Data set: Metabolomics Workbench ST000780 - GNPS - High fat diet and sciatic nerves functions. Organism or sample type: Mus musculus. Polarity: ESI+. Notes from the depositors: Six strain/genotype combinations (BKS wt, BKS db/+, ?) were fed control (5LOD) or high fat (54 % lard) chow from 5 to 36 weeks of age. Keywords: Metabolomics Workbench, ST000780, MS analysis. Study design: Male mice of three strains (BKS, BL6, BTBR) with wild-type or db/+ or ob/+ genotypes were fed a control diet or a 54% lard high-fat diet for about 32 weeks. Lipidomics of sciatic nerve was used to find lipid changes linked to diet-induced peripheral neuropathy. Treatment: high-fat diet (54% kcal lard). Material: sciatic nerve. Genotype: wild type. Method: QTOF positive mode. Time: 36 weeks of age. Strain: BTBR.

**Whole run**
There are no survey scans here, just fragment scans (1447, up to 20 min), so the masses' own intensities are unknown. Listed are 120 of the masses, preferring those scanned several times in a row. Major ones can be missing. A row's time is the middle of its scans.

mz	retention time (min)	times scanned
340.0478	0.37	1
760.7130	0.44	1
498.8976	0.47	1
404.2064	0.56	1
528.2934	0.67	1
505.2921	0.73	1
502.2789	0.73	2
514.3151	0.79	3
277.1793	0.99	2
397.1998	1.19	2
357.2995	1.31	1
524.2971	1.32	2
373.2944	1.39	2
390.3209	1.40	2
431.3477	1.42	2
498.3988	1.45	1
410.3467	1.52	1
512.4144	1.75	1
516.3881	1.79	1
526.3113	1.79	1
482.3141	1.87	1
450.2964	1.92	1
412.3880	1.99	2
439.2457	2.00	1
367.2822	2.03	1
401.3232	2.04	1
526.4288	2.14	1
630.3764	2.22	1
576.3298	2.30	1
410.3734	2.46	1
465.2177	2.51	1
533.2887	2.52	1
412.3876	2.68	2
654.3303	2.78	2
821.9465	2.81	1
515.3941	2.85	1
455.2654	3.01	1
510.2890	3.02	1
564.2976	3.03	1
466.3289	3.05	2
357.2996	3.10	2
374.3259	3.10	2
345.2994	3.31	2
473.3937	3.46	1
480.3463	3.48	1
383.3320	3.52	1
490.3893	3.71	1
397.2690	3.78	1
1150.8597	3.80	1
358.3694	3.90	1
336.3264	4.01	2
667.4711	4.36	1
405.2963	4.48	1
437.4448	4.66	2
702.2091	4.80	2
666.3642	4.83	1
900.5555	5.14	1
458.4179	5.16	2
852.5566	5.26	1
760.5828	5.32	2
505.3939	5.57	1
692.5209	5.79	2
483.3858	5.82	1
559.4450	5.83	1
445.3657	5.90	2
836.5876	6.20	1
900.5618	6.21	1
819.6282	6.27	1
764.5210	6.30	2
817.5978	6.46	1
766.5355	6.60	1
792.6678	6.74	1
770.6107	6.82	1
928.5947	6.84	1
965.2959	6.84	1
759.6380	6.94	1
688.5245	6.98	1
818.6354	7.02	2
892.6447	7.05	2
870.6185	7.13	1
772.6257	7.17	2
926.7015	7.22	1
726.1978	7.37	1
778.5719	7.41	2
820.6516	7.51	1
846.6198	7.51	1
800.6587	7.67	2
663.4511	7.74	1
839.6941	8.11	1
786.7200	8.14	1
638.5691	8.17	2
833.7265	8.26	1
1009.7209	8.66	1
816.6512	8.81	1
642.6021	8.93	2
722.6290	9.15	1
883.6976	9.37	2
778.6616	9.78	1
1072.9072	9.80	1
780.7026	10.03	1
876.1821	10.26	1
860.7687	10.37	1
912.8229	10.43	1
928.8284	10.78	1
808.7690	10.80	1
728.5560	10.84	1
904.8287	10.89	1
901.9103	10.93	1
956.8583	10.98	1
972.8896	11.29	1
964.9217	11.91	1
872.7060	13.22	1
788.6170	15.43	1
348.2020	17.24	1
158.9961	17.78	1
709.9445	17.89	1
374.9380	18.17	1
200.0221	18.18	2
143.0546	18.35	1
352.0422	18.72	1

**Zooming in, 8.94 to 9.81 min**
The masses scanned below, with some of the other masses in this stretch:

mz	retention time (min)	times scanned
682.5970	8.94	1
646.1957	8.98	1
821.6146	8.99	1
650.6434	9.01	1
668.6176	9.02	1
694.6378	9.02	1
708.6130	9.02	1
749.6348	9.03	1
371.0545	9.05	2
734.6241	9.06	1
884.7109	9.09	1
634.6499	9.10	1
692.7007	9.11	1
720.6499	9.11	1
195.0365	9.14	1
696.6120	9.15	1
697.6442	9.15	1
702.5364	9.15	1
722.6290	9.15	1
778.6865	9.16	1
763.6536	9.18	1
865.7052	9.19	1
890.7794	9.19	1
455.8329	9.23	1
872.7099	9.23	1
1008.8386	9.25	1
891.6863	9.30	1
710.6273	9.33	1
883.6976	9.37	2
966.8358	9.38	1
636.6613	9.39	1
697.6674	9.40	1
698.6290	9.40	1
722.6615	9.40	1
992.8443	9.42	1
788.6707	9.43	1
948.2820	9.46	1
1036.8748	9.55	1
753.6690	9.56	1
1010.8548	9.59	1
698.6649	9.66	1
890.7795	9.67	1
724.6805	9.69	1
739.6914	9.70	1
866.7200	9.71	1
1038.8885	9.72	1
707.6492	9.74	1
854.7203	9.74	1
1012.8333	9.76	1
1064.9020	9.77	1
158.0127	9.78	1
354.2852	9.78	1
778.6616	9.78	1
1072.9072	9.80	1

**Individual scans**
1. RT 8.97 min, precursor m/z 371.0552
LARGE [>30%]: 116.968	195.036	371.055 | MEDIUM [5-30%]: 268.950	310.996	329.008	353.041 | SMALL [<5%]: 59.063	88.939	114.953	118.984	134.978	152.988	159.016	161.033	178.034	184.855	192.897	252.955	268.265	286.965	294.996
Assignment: Reads as metal adduct ion.

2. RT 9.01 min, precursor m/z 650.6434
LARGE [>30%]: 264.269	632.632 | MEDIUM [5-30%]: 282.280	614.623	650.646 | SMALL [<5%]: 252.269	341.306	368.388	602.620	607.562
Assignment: Cer 18:1;O2/24:0, C42H83NO3, [M+H]+; ceramide by its class-specific fragments.
Peaks:
  m/z 650.646 precursor
  m/z 632.632 C42H82NO2+
  m/z 614.623 C42H80NO+
  m/z 282.280 C18H36NO+
  m/z 264.269 C18H34N+

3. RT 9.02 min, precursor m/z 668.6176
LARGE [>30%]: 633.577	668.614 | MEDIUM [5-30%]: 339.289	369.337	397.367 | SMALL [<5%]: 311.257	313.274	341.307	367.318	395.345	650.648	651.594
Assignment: Lipid: DG 18:1_20:0 (C41H78O5, [M+NH4]+). Double-bond positions are not determined.
Peaks:
  m/z 668.614 precursor
  m/z 651.594 C41H79O5+
  m/z 397.367 C25H49O3+
  m/z 369.337 C23H45O3+
  m/z 339.289 C21H39O3+

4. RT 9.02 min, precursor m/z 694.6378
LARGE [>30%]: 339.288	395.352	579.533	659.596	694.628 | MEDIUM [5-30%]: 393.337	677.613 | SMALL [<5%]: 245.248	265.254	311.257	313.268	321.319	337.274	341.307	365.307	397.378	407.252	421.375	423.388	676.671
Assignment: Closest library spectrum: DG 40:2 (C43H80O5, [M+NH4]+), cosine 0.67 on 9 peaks; too weak to name it.

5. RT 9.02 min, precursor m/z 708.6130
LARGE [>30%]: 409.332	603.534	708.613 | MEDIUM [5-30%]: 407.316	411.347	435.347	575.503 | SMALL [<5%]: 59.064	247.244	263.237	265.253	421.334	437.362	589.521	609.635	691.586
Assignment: Lipid: TG 40:2 (C43H78O6, [M+NH4]+).
Peaks:
  m/z 708.613 precursor
  m/z 603.534 C39H71O4+
  m/z 575.503 C37H67O4+
  m/z 435.347 C27H47O4+
  m/z 411.347 C25H47O4+
  m/z 409.332 C25H45O4+
  m/z 407.316 C25H43O4+

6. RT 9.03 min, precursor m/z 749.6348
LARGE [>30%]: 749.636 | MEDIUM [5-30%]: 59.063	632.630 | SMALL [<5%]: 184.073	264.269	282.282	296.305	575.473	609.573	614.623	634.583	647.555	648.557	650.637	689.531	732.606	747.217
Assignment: Ion formula probably C45H85N2O6+. Another ion of the same compound would help confirm this.

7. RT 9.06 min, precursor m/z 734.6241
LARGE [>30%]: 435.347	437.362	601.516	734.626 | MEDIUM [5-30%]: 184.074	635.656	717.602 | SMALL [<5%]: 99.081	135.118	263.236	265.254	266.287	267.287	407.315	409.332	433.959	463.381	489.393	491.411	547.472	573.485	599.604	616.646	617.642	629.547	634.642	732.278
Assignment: Lipid: TG 42:3 (C45H80O6, [M+NH4]+). Only the total of carbons and double bonds is known.
Peaks:
  m/z 734.626 precursor
  m/z 717.602 C45H81O6+
  m/z 601.516 C39H69O4+
  m/z 573.485 C37H65O4+
  m/z 547.472 C35H63O4+
  m/z 463.381 C29H51O4+
  m/z 437.362 C27H49O4+
  m/z 435.347 C27H47O4+
  m/z 409.332 C25H45O4+
  m/z 407.315 C25H43O4+
  m/z 263.236 C18H31O+

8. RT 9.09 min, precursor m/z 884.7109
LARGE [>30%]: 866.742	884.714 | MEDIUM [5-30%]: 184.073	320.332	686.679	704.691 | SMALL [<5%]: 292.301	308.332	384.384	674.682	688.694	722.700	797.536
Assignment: Ion formula probably C51H99NO8P+.

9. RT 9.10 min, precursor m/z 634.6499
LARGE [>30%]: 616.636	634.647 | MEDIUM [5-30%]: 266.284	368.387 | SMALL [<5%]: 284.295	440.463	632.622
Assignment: The ion is C42H84NO2+.
Peaks:
  m/z 634.647 precursor
  m/z 368.387 C24H50NO+
  m/z 284.295 C18H38NO+
  m/z 266.284 C18H36N+

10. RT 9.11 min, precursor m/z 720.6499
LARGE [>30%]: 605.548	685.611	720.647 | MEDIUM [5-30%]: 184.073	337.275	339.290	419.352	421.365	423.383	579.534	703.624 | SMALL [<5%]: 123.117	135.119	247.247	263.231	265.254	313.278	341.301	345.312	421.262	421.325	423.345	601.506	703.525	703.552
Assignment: Ion formula probably C45H86NO5+.
Peaks:
  m/z 720.647 precursor
  m/z 703.624 C45H83O5+
  m/z 685.611 C45H81O4+
  m/z 605.548 C39H73O4+
  m/z 579.534 C37H71O4+
  m/z 423.383 C27H51O3+
  m/z 419.352 C27H47O3+
  m/z 339.290 C21H39O3+
  m/z 337.275 C21H37O3+

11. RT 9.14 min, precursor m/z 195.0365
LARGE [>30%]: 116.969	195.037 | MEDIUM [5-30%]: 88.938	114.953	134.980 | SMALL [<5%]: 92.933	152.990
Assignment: Reads as inorganic or metal-containing ion.

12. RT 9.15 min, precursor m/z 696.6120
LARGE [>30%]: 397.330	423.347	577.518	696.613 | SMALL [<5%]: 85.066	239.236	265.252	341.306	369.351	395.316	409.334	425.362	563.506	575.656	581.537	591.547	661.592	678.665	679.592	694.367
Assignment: Likely formula C42H78O6 ([M+NH4]+, ion C42H82NO6+). Class: Glycerolipids.
Peaks:
  m/z 696.613 precursor
  m/z 577.518 C37H69O4+
  m/z 423.347 C26H47O4+
  m/z 397.330 C24H45O4+

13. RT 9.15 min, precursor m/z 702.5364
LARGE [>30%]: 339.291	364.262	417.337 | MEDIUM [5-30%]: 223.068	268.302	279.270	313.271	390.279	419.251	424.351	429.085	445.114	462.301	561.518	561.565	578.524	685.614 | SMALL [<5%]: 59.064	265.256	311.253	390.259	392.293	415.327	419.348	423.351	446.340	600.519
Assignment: Likely formula C39H76NO7P ([M+H]+, ion C39H77NO7P+). Class: Glycerophospholipids.
Peaks:
  m/z 561.565 C38H73O2+
  m/z 462.301 C23H45NO6P+
  m/z 392.293 C20H43NO4P+
  m/z 390.279 C20H41NO4P+
  m/z 339.291 C21H39O3+
  m/z 279.270 C19H35O+
  m/z 268.302 C18H38N+

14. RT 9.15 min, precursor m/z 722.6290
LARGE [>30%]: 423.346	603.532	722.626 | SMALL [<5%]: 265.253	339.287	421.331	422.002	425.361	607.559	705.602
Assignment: Likely formula C44H80O6 ([M+NH4]+, ion C44H84NO6+). Class: Glycerolipids.
Peaks:
  m/z 722.626 precursor
  m/z 603.532 C39H71O4+
  m/z 423.346 C26H47O4+

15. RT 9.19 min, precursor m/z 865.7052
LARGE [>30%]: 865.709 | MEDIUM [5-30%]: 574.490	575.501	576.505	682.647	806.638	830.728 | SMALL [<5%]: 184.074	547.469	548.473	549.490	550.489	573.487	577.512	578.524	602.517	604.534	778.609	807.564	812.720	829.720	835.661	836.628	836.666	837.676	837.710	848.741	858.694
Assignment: Mass differences fit C2H4 to 837.676, C3H9N to 806.638.

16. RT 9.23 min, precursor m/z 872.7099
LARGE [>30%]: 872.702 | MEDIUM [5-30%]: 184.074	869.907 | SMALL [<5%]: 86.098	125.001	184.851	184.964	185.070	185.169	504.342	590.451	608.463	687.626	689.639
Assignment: Level 3: PC 42:1 | C50H98NO8P | [M+H]+.
Peaks:
  m/z 872.702 precursor
  m/z 687.626 C45H83O4+
  m/z 608.463 C32H67NO7P+
  m/z 184.074 C5H15NO4P+
  m/z 125.001 C2H6O4P+

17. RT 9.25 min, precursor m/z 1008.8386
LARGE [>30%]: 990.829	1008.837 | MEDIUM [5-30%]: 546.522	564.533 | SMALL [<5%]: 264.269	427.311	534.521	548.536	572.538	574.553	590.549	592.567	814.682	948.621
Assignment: Likely formula C60H113NO10 ([M+H]+, ion C60H114NO10+). Class: Sphingolipids.
Possible structures for C60H113NO10 [M+H]+ (probability):
  CCCCCCC=CCCCCCCCCCC(=O)OC1C(OCC(NC(=O)C(O)CCCCCCCCCCCCCCCC)C(O)C=CCCCCCCCCCCCCC)OC(CO)C(O)C1O, p=50%
  other, p=50%
Peaks:
  m/z 1008.837 precursor
  m/z 990.829 C60H112NO9+
  m/z 564.533 C36H70NO3+

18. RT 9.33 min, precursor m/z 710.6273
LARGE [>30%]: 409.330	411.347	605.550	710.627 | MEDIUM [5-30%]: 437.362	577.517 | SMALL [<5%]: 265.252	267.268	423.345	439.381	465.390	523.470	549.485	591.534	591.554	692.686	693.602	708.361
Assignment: Lipid: TG 40:1 (C43H80O6, [M+NH4]+).
Peaks:
  m/z 710.627 precursor
  m/z 605.550 C39H73O4+
  m/z 577.517 C37H69O4+
  m/z 437.362 C27H49O4+
  m/z 423.345 C26H47O4+
  m/z 411.347 C25H47O4+
  m/z 409.330 C25H45O4+
  m/z 265.252 C18H33O+

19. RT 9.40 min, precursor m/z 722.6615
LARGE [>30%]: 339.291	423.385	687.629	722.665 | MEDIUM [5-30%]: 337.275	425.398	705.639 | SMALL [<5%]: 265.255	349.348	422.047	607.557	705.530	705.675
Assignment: diacylglycerol; DG 18:1_24:1; C45H84O5; [M+NH4]+. Double-bond positions are not determined.
Peaks:
  m/z 722.665 precursor
  m/z 705.639 C45H85O5+
  m/z 687.629 C45H83O4+
  m/z 425.398 C27H53O3+
  m/z 423.385 C27H51O3+
  m/z 339.291 C21H39O3+
  m/z 337.275 C21H37O3+

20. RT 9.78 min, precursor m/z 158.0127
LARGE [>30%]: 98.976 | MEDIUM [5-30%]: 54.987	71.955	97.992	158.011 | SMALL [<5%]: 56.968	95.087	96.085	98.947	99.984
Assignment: Reads as inorganic or metal-containing ion.

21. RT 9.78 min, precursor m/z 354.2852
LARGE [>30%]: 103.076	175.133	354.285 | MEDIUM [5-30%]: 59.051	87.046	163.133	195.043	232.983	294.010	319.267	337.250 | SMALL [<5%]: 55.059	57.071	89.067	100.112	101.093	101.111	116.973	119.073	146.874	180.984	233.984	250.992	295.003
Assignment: Small ions: 163.133 C8H19O3+, 103.076 C5H11O2+, 100.112 C6H14N+.

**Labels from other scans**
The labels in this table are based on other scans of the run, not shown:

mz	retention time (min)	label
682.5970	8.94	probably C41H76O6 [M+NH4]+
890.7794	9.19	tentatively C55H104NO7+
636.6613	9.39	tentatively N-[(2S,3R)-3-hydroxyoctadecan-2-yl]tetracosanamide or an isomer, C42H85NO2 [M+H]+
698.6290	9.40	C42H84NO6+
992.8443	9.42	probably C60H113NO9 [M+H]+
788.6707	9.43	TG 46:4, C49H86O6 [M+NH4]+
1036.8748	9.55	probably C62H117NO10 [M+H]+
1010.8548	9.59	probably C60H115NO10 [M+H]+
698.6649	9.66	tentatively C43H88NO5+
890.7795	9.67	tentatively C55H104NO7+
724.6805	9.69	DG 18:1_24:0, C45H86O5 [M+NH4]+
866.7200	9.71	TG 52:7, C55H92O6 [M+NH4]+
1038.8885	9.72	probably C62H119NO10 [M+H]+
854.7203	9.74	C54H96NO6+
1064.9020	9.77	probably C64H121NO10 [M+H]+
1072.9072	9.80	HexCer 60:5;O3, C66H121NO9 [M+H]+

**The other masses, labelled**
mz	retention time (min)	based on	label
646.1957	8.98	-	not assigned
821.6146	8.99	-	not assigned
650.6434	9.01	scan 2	Cer 18:1;O2/24:0, C42H83NO3 [M+H]+
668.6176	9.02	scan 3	DG 18:1_20:0, C41H78O5 [M+NH4]+
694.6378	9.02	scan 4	not assigned
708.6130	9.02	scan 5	TG 40:2, C43H78O6 [M+NH4]+
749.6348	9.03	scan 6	tentatively C45H85N2O6+
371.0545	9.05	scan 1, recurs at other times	probably a metal adduct ion (perhaps background, or a peak's tail)
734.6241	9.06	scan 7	TG 42:3, C45H80O6 [M+NH4]+
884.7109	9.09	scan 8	tentatively C51H99NO8P+
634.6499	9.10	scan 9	C42H84NO2+
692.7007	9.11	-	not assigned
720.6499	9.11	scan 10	tentatively C45H86NO5+
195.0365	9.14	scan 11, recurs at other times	probably an inorganic or metal-containing ion (perhaps background, or a peak's tail)
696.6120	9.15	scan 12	probably C42H78O6 [M+NH4]+
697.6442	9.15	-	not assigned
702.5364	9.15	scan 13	probably C39H76NO7P [M+H]+
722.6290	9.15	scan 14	probably C44H80O6 [M+NH4]+
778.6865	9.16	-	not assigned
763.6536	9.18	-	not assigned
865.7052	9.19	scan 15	not assigned
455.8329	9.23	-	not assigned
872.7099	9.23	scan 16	PC 42:1, C50H98NO8P [M+H]+
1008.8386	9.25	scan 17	probably C60H113NO10 [M+H]+
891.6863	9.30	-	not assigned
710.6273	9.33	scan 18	TG 40:1, C43H80O6 [M+NH4]+
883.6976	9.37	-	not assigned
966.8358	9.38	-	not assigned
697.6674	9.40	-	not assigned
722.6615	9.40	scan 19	DG 18:1_24:1, C45H84O5 [M+NH4]+
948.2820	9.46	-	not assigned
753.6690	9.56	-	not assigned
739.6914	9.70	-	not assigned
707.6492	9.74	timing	probably [M+H]+ of the molecule that gives 724.6805 (DG 18:1_24:0)
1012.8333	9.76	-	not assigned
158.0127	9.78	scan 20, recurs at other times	probably an inorganic or metal-containing ion (perhaps background, or a peak's tail)
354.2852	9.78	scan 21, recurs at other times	not assigned (perhaps background, or a peak's tail)
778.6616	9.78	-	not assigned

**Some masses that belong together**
- At 9.69 min, 2 masses probably come from one molecule, DG 18:1_24:0 (C45H86O5): 724.6805 [M+NH4]+ and 707.6492 [M+H]+.